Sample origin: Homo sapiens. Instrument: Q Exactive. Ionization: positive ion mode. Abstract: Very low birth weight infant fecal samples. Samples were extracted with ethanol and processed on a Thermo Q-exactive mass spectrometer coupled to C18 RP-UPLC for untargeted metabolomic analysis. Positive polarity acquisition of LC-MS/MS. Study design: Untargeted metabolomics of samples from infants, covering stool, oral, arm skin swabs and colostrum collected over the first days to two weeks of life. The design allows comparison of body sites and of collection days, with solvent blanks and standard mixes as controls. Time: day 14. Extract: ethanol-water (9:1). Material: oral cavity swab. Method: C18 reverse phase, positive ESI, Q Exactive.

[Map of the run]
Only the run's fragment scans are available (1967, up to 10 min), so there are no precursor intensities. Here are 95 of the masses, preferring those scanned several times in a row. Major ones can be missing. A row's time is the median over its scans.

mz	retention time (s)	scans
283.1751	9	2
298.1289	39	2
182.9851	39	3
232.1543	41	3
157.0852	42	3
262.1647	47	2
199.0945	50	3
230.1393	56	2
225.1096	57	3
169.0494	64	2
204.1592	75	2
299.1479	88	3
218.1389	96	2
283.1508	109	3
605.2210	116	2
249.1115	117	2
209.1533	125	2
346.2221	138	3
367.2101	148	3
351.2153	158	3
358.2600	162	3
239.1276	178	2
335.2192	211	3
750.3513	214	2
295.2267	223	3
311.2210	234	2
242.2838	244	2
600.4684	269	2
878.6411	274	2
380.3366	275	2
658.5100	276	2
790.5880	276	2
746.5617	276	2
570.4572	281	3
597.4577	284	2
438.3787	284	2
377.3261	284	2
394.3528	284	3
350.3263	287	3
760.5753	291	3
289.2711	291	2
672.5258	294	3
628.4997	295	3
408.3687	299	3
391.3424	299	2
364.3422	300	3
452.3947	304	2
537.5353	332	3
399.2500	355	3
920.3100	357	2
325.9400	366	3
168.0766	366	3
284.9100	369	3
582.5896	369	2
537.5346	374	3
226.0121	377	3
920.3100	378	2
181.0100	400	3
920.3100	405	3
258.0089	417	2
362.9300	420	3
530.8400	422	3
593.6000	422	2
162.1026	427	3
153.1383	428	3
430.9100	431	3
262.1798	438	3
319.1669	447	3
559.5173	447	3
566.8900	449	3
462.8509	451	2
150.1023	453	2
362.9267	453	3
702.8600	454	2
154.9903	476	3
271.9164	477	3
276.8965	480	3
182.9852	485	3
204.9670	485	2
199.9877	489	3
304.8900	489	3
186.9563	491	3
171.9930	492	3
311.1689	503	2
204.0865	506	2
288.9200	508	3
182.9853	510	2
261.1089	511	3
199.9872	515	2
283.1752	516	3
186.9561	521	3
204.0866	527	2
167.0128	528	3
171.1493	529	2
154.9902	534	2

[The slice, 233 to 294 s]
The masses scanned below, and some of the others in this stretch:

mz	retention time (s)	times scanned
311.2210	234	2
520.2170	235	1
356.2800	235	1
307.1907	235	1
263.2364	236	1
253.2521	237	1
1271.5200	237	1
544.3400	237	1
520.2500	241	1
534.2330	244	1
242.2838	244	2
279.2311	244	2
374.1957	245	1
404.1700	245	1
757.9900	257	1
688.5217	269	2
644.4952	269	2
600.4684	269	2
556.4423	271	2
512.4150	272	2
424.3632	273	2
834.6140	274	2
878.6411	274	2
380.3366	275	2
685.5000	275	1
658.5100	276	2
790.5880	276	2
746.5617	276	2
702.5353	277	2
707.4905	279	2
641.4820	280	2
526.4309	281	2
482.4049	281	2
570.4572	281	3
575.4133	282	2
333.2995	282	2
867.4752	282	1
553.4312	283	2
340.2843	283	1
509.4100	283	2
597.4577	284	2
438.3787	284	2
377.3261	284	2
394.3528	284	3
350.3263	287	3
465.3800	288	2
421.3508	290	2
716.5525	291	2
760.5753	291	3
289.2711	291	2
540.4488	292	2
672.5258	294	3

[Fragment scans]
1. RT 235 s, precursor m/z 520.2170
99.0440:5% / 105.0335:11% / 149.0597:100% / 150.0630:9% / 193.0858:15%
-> C26H34NO10+; most likely C26H30O10 as [M+NH4]+. No structure assigned. Likely class: Benzene and substituted derivatives.
Annotated peaks: 193.0858: C11H13O3+ | 149.0597: C9H9O2+ | 105.0335: C7H5O+ | 99.0440: C5H7O2+
Chance of each structure for C26H30O10 [M+NH4]+: O=C(CCC(=O)OCCOCCOC(=O)c1ccccc1)OCCOCCOC(=O)c1ccccc1 (in silico) (0.23) | other (0.77)

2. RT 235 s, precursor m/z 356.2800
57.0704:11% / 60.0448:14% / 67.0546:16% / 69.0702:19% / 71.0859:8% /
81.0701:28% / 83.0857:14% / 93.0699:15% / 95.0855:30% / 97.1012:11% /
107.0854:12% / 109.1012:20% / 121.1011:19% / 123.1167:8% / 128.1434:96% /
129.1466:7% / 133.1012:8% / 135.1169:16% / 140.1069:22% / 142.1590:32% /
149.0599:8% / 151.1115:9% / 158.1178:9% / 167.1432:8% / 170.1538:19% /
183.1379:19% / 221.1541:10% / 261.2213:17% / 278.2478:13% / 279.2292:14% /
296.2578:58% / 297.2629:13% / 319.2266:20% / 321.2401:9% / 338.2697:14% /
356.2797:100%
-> C20H38NO4+; most likely C20H37NO4 as [M+H]+. No structure assigned.
Annotated peaks: 356.2797: precursor | 338.2697: C20H36NO3+ (H2O lost) | 321.2401: C20H33O3+ (H2O + NH3 lost) | 296.2578: C18H34NO2+ (C2H4O2 lost) | 278.2478: C18H32NO+ (C2H6O3 lost) | 261.2213: C18H29O+ | 183.1379: C11H19O2+ | 170.1538: C10H20NO+ | 167.1432: C11H19O+ | 158.1178: C8H16NO2+ | 151.1115: C10H15O+ | 149.0599: C9H9O2+ | 142.1590: C9H20N+ | 140.1069: C8H14NO+ | 135.1169: C10H15+ | 133.1012: C10H13+ | 128.1434: C8H18N+ | 123.1167: C9H15+ | 121.1011: C9H13+ | 109.1012: C8H13+ | 107.0854: C8H11+ | 97.1012: C7H13+ | 95.0855: C7H11+ | 93.0699: C7H9+ | 83.0857: C6H11+ | 81.0701: C6H9+ | 71.0859: C5H11+ | 69.0702: C5H9+ | 67.0546: C5H7+ | 60.0448: C2H6NO+ | 57.0704: C4H9+

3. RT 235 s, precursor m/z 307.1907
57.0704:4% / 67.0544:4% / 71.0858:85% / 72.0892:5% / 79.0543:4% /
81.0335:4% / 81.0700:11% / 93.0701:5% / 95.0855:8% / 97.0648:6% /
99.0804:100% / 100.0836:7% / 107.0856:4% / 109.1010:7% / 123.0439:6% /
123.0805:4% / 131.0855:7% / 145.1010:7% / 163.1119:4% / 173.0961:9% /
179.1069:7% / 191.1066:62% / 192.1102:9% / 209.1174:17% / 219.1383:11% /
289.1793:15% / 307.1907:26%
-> The ion is C18H27O4+.
Annotated peaks: 307.1907: precursor | 289.1793: C18H25O3+ (H2O lost) | 219.1383: C14H19O2+ (C4H8O2 lost) | 209.1174: C12H17O3+ (C6H10O lost) | 191.1066: C12H15O2+ | 179.1069: C11H15O2+ | 173.0961: C12H13O+ | 163.1119: C11H15O+ | 145.1010: C11H13+ | 131.0855: C10H11+ | 123.0805: C8H11O+ | 123.0439: C7H7O2+ | 109.1010: C8H13+ | 107.0856: C8H11+ | 99.0804: C6H11O+ | 97.0648: C6H9O+ | 95.0855: C7H11+ | 93.0701: C7H9+ | 81.0700: C6H9+ | 81.0335: C5H5O+ | 79.0543: C6H7+ | 71.0858: C5H11+ | 67.0544: C5H7+ | 57.0704: C4H9+

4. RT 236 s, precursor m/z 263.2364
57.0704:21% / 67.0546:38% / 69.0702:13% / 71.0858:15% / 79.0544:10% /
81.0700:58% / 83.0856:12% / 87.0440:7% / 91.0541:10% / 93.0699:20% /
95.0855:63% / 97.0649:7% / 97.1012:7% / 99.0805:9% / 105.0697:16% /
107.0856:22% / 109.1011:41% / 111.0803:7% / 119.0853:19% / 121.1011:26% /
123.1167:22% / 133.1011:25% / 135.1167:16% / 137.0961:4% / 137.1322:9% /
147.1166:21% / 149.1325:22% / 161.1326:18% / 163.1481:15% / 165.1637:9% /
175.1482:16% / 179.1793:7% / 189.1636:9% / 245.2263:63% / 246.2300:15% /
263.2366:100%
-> The ion is C18H31O+. Likely class: Fatty Acyls.
Annotated peaks: 263.2366: precursor | 245.2263: C18H29+ (H2O lost) | 189.1636: C14H21+ (C4H10O lost) | 179.1793: C13H23+ (C5H8O lost) | 175.1482: C13H19+ (C5H12O lost) | 165.1637: C12H21+ (C6H10O lost) | 163.1481: C12H19+ | 161.1326: C12H17+ | 149.1325: C11H17+ | 147.1166: C11H15+ | 137.1322: C10H17+ | 137.0961: C9H13O+ | 135.1167: C10H15+ | 133.1011: C10H13+ | 123.1167: C9H15+ | 121.1011: C9H13+ | 119.0853: C9H11+ | 111.0803: C7H11O+ | 109.1011: C8H13+ | 107.0856: C8H11+ | 105.0697: C8H9+ | 99.0805: C6H11O+ | 97.1012: C7H13+ | 97.0649: C6H9O+ | 95.0855: C7H11+ | 93.0699: C7H9+ | 91.0541: C7H7+ | 83.0856: C6H11+ | 81.0700: C6H9+ | 79.0544: C6H7+ | 71.0858: C5H11+ | 69.0702: C5H9+ | 67.0546: C5H7+ | 57.0704: C4H9+

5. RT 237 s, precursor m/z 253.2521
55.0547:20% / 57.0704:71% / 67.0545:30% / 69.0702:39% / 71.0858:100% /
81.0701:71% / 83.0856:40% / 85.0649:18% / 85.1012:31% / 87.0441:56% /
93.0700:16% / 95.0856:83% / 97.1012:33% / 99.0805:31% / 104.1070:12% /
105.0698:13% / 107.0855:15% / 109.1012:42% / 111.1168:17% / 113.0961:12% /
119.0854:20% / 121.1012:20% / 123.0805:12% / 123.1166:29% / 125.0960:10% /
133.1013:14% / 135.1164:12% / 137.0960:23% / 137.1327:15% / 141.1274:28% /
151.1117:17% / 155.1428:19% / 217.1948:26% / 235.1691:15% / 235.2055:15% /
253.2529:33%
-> The ion is C17H33O+.
Annotated peaks: 253.2529: precursor | 155.1428: C10H19O+ (C7H14 lost) | 141.1274: C9H17O+ | 137.1327: C10H17+ | 135.1164: C10H15+ | 125.0960: C8H13O+ | 123.1166: C9H15+ | 121.1012: C9H13+ | 113.0961: C7H13O+ | 111.1168: C8H15+ | 109.1012: C8H13+ | 107.0855: C8H11+ | 99.0805: C6H11O+ | 97.1012: C7H13+ | 95.0856: C7H11+ | 93.0700: C7H9+ | 85.1012: C6H13+ | 85.0649: C5H9O+ | 83.0856: C6H11+ | 81.0701: C6H9+ | 71.0858: C5H11+ | 69.0702: C5H9+ | 67.0545: C5H7+ | 57.0704: C4H9+ | 55.0547: C4H7+

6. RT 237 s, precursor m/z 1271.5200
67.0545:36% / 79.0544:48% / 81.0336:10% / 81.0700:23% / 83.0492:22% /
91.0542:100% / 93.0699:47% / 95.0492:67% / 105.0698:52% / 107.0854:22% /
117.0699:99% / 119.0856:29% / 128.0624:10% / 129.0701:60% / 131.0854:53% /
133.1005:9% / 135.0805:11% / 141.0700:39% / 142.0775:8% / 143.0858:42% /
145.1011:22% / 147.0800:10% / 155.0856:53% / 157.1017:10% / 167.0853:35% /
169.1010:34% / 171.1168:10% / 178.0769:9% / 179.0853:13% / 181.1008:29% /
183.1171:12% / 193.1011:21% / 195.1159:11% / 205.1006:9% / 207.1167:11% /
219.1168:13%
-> Small ions: 171.1168 C13H15+, 169.1010 C13H13+, 157.1017 C12H13+, 155.0856 C12H11+, 145.1011 C11H13+, 143.0858 C11H11+, 141.0700 C11H9+, 133.1005 C10H13+, 131.0854 C10H11+, 129.0701 C10H9+, 119.0856 C9H11+, 117.0699 C9H9+, 107.0854 C8H11+, 105.0698 C8H9+, 93.0699 C7H9+, 91.0542 C7H7+, 81.0700 C6H9+, 79.0544 C6H7+, 67.0545 C5H7+. Commonly read as 91.0542 (benzyl or tropylium), though other structures fit.

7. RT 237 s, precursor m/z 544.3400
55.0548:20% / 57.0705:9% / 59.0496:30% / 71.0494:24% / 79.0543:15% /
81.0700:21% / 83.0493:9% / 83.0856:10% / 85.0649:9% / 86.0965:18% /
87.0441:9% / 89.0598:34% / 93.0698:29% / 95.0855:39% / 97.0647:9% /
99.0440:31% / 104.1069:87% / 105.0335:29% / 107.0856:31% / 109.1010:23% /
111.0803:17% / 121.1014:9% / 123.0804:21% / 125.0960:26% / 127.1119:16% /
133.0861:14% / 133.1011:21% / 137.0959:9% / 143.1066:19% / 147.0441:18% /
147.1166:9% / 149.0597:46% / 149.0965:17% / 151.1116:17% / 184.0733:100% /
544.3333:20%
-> Fragments are those of a lysophosphatidylcholine. Mass fits LPC 20:4, C28H50NO7P, as [M+H]+. The chain is known only by its carbons and double bonds.
Annotated peaks: 184.0733: C5H15NO4P+ | 151.1116: C10H15O+ | 149.0965: C10H13O+ | 149.0597: C9H9O2+ | 147.1166: C11H15+ | 147.0441: C9H7O2+ | 143.1066: C8H15O2+ | 137.0959: C9H13O+ | 133.1011: C10H13+ | 127.1119: C8H15O+ | 125.0960: C8H13O+ | 123.0804: C8H11O+ | 121.1014: C9H13+ | 111.0803: C7H11O+ | 109.1010: C8H13+ | 107.0856: C8H11+ | 105.0335: C7H5O+ | 104.1069: C5H14NO+ | 99.0440: C5H7O2+ | 97.0647: C6H9O+ | 95.0855: C7H11+ | 93.0698: C7H9+ | 87.0441: C4H7O2+ | 86.0965: C5H12N+ | 85.0649: C5H9O+ | 83.0856: C6H11+ | 83.0493: C5H7O+ | 81.0700: C6H9+ | 79.0543: C6H7+ | 71.0494: C4H7O+ | 59.0496: C3H7O+ | 57.0705: C4H9+ | 55.0548: C4H7+

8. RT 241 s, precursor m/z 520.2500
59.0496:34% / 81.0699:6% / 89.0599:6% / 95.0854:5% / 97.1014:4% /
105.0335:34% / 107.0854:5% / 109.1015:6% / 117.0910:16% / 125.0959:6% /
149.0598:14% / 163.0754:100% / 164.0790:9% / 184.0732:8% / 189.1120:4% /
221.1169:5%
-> Best ion formula, uncertain: C27H38NO9+. A better scan would help confirm this.
Annotated peaks: 221.1169: C13H17O3+ | 189.1120: C9H17O4+ | 163.0754: C10H11O2+ | 149.0598: C9H9O2+ | 125.0959: C8H13O+ | 117.0910: C6H13O2+ | 109.1015: C8H13+ | 107.0854: C8H11+ | 105.0335: C7H5O+ | 97.1014: C7H13+ | 95.0854: C7H11+ | 89.0599: C4H9O2+ | 81.0699: C6H9+ | 59.0496: C3H7O+

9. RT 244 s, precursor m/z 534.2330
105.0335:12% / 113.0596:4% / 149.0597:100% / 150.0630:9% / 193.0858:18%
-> C27H36NO10+; most likely C27H32O10 as [M+NH4]+. No structure assigned. Likely class: Benzene and substituted derivatives.
Annotated peaks: 193.0858: C11H13O3+ | 149.0597: C9H9O2+ | 113.0596: C6H9O2+ | 105.0335: C7H5O+
Chance of each structure for C27H32O10 [M+NH4]+: O=C(CCCC(=O)OCCOCCOC(=O)c1ccccc1)OCCOCCOC(=O)c1ccccc1 (in silico) (0.20) | other (0.80)

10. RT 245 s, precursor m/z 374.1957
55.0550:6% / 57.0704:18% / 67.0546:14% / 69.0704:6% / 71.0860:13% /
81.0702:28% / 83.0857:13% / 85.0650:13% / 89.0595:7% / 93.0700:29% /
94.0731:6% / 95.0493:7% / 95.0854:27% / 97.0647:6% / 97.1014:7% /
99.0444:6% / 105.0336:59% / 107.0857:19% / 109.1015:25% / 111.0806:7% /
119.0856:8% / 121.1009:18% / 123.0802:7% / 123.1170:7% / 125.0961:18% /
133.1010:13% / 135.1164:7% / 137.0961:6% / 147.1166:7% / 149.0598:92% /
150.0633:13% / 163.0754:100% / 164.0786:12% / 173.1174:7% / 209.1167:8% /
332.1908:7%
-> C21H28NO5+; most likely C21H24O5 as [M+NH4]+. No structure assigned.
Annotated peaks: 209.1167: C12H17O3+ | 173.1174: C9H17O3+ | 163.0754: C10H11O2+ | 149.0598: C9H9O2+ | 147.1166: C11H15+ | 137.0961: C9H13O+ | 135.1164: C10H15+ | 133.1010: C10H13+ | 125.0961: C8H13O+ | 123.1170: C9H15+ | 123.0802: C8H11O+ | 121.1009: C9H13+ | 119.0856: C9H11+ | 111.0806: C7H11O+ | 109.1015: C8H13+ | 107.0857: C8H11+ | 105.0336: C7H5O+ | 99.0444: C5H7O2+ | 97.1014: C7H13+ | 97.0647: C6H9O+ | 95.0854: C7H11+ | 95.0493: C6H7O+ | 93.0700: C7H9+ | 85.0650: C5H9O+ | 83.0857: C6H11+ | 81.0702: C6H9+ | 71.0860: C5H11+ | 69.0704: C5H9+ | 67.0546: C5H7+ | 57.0704: C4H9+ | 55.0550: C4H7+

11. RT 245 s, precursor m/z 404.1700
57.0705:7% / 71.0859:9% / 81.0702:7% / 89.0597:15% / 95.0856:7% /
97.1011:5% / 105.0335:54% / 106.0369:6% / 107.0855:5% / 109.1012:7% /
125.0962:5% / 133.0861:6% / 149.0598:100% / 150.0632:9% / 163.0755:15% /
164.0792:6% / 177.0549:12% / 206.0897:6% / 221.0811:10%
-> C21H26NO7+; most likely C21H22O7 as [M+NH4]+. No structure assigned.
Annotated peaks: 221.0811: C12H13O4+ | 177.0549: C10H9O3+ | 163.0755: C10H11O2+ | 149.0598: C9H9O2+ | 133.0861: C6H13O3+ | 125.0962: C8H13O+ | 109.1012: C8H13+ | 107.0855: C8H11+ | 105.0335: C7H5O+ | 97.1011: C7H13+ | 95.0856: C7H11+ | 89.0597: C4H9O2+ | 81.0702: C6H9+ | 71.0859: C5H11+ | 57.0705: C4H9+

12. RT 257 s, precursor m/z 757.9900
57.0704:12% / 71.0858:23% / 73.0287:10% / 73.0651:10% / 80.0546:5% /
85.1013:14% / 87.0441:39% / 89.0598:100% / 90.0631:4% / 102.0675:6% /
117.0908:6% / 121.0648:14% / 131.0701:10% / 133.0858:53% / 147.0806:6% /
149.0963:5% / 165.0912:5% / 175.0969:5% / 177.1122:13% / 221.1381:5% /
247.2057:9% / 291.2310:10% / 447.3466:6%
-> Small ions: 89.0598 C4H9O2+, 87.0441 C4H7O2+, 85.1013 C6H13+, 73.0287 C3H5O2+, 71.0858 C5H11+, 57.0704 C4H9+. Commonly read as 89.0598 (polyethylene glycol unit), though other structures fit.

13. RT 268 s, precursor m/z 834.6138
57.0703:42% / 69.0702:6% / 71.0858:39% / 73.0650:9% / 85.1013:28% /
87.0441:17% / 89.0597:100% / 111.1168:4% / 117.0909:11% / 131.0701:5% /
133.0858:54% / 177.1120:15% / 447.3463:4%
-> C41H88NO15+; most likely C41H84O15 as [M+NH4]+. No structure assigned. Likely class: Organooxygen compounds.
Annotated peaks: 447.3463: C28H47O4+ | 177.1120: C8H17O4+ | 133.0858: C6H13O3+ | 131.0701: C6H11O3+ | 117.0909: C6H13O2+ | 111.1168: C8H15+ | 89.0597: C4H9O2+ | 87.0441: C4H7O2+ | 85.1013: C6H13+ | 73.0650: C4H9O+ | 71.0858: C5H11+ | 69.0702: C5H9+ | 57.0703: C4H9+
Chance of each structure for C41H84O15 [M+NH4]+: CCCCCCCCCCCCCOCCOCCOCCOCCOCCOCCOCCOCCOCCOCCOCCOCCOCCOCCO (0.28) | CC(C)CCCCCCCCCCOCCOCCOCCOCCOCCOCCOCCOCCOCCOCCOCCOCCOCCOCCO (0.06) | other (0.66)

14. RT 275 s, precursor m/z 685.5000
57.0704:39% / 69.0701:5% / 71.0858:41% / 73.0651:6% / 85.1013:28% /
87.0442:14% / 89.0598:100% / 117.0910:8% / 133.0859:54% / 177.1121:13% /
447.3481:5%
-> Small ions: 89.0598 C4H9O2+, 87.0442 C4H7O2+, 85.1013 C6H13+, 71.0858 C5H11+, 57.0704 C4H9+. Commonly read as 89.0598 (polyethylene glycol unit), though other structures fit. Formula candidates: C37H69N2O9+, score 0.09.

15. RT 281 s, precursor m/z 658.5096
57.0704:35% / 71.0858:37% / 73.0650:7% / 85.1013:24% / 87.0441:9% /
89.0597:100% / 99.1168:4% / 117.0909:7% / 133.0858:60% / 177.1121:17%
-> [M+NH4]+ of C33H68O11; a weak lead is C13-Alcohol-10-ethoxylate, CCCCCCCCCCCCCOCCOCCOCCOCCOCCOCCOCCOCCOCCOCCO or something close to it. Likely class: Organooxygen compounds.
Annotated peaks: 177.1121: C8H17O4+ | 133.0858: C6H13O3+ | 117.0909: C6H13O2+ | 99.1168: C7H15+ | 89.0597: C4H9O2+ | 87.0441: C4H7O2+ | 85.1013: C6H13+ | 73.0650: C4H9O+ | 71.0858: C5H11+ | 57.0704: C4H9+
Chance of each structure for C33H68O11 [M+NH4]+: C13-Alcohol-10-ethoxylate, CCCCCCCCCCCCCOCCOCCOCCOCCOCCOCCOCCOCCOCCOCCO (0.38) | CC(C)CCCCCCCCCCOCCOCCOCCOCCOCCOCCOCCOCCOCCOCCO (0.04) | other (0.58)

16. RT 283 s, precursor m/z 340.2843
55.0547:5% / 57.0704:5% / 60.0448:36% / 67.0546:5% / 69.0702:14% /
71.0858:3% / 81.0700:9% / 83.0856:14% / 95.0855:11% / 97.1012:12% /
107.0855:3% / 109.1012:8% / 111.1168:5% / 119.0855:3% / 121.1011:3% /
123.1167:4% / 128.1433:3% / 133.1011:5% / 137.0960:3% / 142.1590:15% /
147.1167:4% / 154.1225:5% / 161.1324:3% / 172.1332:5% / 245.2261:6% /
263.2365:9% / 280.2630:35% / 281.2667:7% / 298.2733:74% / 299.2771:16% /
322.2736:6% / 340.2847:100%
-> C20H38NO3+; most likely C20H37NO3 as [M+H]+. No structure assigned. Likely class: Fatty Acyls.
Annotated peaks: 340.2847: precursor | 322.2736: C20H36NO2+ (H2O lost) | 298.2733: C18H36NO2+ (C2H2O lost) | 280.2630: C18H34NO+ (C2H4O2 lost) | 263.2365: C18H31O+ (C2H7NO2 lost) | 245.2261: C18H29+ | 172.1332: C9H18NO2+ | 161.1324: C12H17+ | 154.1225: C9H16NO+ | 147.1167: C11H15+ | 142.1590: C9H20N+ | 137.0960: C9H13O+ | 133.1011: C10H13+ | 128.1433: C8H18N+ | 123.1167: C9H15+ | 121.1011: C9H13+ | 119.0855: C9H11+ | 111.1168: C8H15+ | 109.1012: C8H13+ | 107.0855: C8H11+ | 97.1012: C7H13+ | 95.0855: C7H11+ | 83.0856: C6H11+ | 81.0700: C6H9+ | 71.0858: C5H11+ | 69.0702: C5H9+ | 67.0546: C5H7+ | 60.0448: C2H6NO+ | 57.0704: C4H9+ | 55.0547: C4H7+

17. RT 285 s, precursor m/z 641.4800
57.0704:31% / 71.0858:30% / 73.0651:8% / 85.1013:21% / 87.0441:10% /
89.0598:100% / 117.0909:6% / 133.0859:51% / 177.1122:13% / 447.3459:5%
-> Appears at about the same time as scan 15, and together they fit one molecule, C33H68O11, as [M+NH4]+ there and [M+H]+ here. That would make the ion C33H69O11+.
Annotated peaks: 177.1122: C8H17O4+ | 133.0859: C6H13O3+ | 117.0909: C6H13O2+ | 89.0598: C4H9O2+ | 87.0441: C4H7O2+ | 85.1013: C6H13+ | 73.0651: C4H9O+ | 71.0858: C5H11+ | 57.0704: C4H9+

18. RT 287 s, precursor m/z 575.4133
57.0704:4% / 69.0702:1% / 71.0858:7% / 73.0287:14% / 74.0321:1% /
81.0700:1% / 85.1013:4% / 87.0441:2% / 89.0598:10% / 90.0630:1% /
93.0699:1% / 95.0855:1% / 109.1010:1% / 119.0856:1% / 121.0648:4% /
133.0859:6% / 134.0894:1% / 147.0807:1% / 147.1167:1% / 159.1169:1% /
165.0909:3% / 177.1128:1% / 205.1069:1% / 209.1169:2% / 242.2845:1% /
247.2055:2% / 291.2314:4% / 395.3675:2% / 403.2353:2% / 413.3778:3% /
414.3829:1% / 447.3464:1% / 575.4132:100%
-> C29H60NaO9+; most likely C29H60O9 as [M+Na]+. No structure assigned. Likely class: Organooxygen compounds. Another ion of the same compound would help confirm this.
Annotated peaks: 575.4132: precursor | 247.2055: C17H27O+ | 209.1169: C12H17O3+ | 205.1069: C9H17O5+ | 177.1128: C8H17O4+ | 165.0909: C10H13O2+ | 159.1169: C12H15+ | 147.1167: C11H15+ | 147.0807: C10H11O+ | 133.0859: C6H13O3+ | 121.0648: C8H9O+ | 119.0856: C9H11+ | 109.1010: C8H13+ | 95.0855: C7H11+ | 93.0699: C7H9+ | 89.0598: C4H9O2+ | 87.0441: C4H7O2+ | 85.1013: C6H13+ | 81.0700: C6H9+ | 73.0287: C3H5O2+ | 71.0858: C5H11+ | 69.0702: C5H9+ | 57.0704: C4H9+

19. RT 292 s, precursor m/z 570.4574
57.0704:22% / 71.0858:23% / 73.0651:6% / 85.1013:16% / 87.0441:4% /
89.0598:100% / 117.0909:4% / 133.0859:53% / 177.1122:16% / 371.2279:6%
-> Appears at about the same time as scan 18, and together they fit one molecule, C29H60O9, as [M+Na]+ there and [M+NH4]+ here. [M+NH4]+ of C29H60O9; a weak lead is CCCCCCCCCCCCCOCCOCCOCCOCCOCCOCCOCCOCCO or something close to it. Likely class: Organooxygen compounds.
Annotated peaks: 371.2279: C16H35O9+ | 177.1122: C8H17O4+ | 133.0859: C6H13O3+ | 117.0909: C6H13O2+ | 89.0598: C4H9O2+ | 87.0441: C4H7O2+ | 85.1013: C6H13+ | 73.0651: C4H9O+ | 71.0858: C5H11+ | 57.0704: C4H9+
Chance of each structure for C29H60O9 [M+NH4]+: CCCCCCCCCCCCCOCCOCCOCCOCCOCCOCCOCCOCCO (0.41) | CC(C)CCCCCCCCCCOCCOCCOCCOCCOCCOCCOCCOCCO (0.10) | other (0.49)

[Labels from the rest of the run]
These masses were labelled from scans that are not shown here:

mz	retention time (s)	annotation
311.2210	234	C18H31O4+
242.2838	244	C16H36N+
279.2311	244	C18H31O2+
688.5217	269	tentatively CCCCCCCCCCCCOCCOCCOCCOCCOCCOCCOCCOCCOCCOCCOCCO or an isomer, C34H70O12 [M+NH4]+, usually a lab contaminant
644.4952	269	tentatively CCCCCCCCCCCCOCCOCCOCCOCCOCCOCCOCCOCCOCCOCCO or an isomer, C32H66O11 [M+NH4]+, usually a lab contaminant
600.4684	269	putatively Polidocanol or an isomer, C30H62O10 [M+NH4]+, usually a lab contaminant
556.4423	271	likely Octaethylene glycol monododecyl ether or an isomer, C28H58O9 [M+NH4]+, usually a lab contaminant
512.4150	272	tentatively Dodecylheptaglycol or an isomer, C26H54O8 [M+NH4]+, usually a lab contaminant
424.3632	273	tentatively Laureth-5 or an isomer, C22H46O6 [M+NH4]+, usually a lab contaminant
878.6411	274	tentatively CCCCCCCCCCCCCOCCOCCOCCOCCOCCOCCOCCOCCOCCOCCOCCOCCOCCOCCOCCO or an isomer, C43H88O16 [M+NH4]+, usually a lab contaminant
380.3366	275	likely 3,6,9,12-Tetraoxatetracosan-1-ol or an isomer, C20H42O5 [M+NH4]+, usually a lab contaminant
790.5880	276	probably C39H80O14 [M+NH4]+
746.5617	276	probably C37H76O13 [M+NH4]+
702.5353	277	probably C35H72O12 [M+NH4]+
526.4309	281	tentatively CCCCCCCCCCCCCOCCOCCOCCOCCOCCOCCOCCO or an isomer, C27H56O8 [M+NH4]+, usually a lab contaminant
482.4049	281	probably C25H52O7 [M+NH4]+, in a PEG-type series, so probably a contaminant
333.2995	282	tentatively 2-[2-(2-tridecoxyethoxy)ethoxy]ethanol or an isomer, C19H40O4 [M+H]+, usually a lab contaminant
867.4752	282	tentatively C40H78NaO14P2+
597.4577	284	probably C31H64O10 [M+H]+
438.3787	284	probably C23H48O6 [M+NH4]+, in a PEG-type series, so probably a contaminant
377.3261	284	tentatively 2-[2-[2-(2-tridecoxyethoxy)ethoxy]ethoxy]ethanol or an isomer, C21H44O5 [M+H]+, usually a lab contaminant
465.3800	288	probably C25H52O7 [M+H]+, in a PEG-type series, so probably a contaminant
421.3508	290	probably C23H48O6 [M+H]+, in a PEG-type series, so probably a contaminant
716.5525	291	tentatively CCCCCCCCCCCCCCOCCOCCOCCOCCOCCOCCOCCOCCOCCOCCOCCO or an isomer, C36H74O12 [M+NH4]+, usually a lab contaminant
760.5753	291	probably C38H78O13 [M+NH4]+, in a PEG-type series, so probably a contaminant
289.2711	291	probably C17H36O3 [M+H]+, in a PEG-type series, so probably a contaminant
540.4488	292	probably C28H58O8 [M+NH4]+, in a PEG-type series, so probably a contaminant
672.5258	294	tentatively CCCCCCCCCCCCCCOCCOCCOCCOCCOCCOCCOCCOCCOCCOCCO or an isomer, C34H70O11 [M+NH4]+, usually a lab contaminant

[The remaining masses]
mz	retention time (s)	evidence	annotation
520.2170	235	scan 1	probably C26H30O10 [M+NH4]+
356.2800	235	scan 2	probably C20H37NO4 [M+H]+
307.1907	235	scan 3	C18H27O4+
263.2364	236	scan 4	C18H31O+
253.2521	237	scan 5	C17H33O+
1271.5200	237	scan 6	unknown
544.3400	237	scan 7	LPC 20:4, C28H50NO7P [M+H]+
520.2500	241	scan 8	tentatively C27H38NO9+
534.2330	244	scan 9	probably C27H32O10 [M+NH4]+
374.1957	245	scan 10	probably C21H24O5 [M+NH4]+
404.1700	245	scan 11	probably C21H22O7 [M+NH4]+
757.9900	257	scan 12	unknown
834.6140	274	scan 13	probably C41H84O15 [M+NH4]+
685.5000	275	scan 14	unknown
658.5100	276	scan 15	tentatively C13-Alcohol-10-ethoxylate or an isomer, C33H68O11 [M+NH4]+, usually a lab contaminant
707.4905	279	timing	probably [M+Na]+ of the molecule that gives 702.5353 (C35H72O12)
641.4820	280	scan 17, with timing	probably [M+H]+ of the molecule that gives 658.5100 (tentatively C13-Alcohol-10-ethoxylate or an isomer), usually a lab contaminant
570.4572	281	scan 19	tentatively CCCCCCCCCCCCCOCCOCCOCCOCCOCCOCCOCCOCCO or an isomer, C29H60O9 [M+NH4]+, usually a lab contaminant
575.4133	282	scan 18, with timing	probably [M+Na]+ of the molecule that gives 570.4572 (tentatively CCCCCCCCCCCCCOCCOCCOCCOCCOCCOCCOCCOCCO or an isomer), usually a lab contaminant
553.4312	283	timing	probably [M+H]+ of the molecule that gives 570.4572 (tentatively CCCCCCCCCCCCCOCCOCCOCCOCCOCCOCCOCCOCCO or an isomer), usually a lab contaminant
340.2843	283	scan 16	probably C20H37NO3 [M+H]+
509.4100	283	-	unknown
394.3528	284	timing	probably [M+NH4]+ of the molecule that gives 377.3261 (C21H44O5), usually a lab contaminant
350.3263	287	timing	probably [M+NH4]+ of the molecule that gives 333.2995 (tentatively 2-[2-(2-tridecoxyethoxy)ethoxy]ethanol or an isomer), usually a lab contaminant

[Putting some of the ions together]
- At 276 s, 2 masses probably come from one molecule, tentatively C13-Alcohol-10-ethoxylate or an isomer (C33H68O11), usually a lab contaminant: 658.5100 [M+NH4]+ and 641.4820 [M+H]+.
- At 277 s, 2 masses probably come from one molecule, C35H72O12: 702.5353 [M+NH4]+ and 707.4905 [M+Na]+.
- At 281 s, 3 masses probably come from one molecule, tentatively CCCCCCCCCCCCCOCCOCCOCCOCCOCCOCCOCCOCCO or an isomer (C29H60O9), usually a lab contaminant: 570.4572 [M+NH4]+, 553.4312 [M+H]+ and 575.4133 [M+Na]+.
- At 282 s, 2 masses probably come from one molecule, tentatively 2-[2-(2-tridecoxyethoxy)ethoxy]ethanol or an isomer (C19H40O4), usually a lab contaminant: 333.2995 [M+H]+ and 350.3263 [M+NH4]+.
- At 284 s, 2 masses probably come from one molecule, tentatively 2-[2-[2-(2-tridecoxyethoxy)ethoxy]ethoxy]ethanol or an isomer (C21H44O5), usually a lab contaminant: 377.3261 [M+H]+ and 394.3528 [M+NH4]+.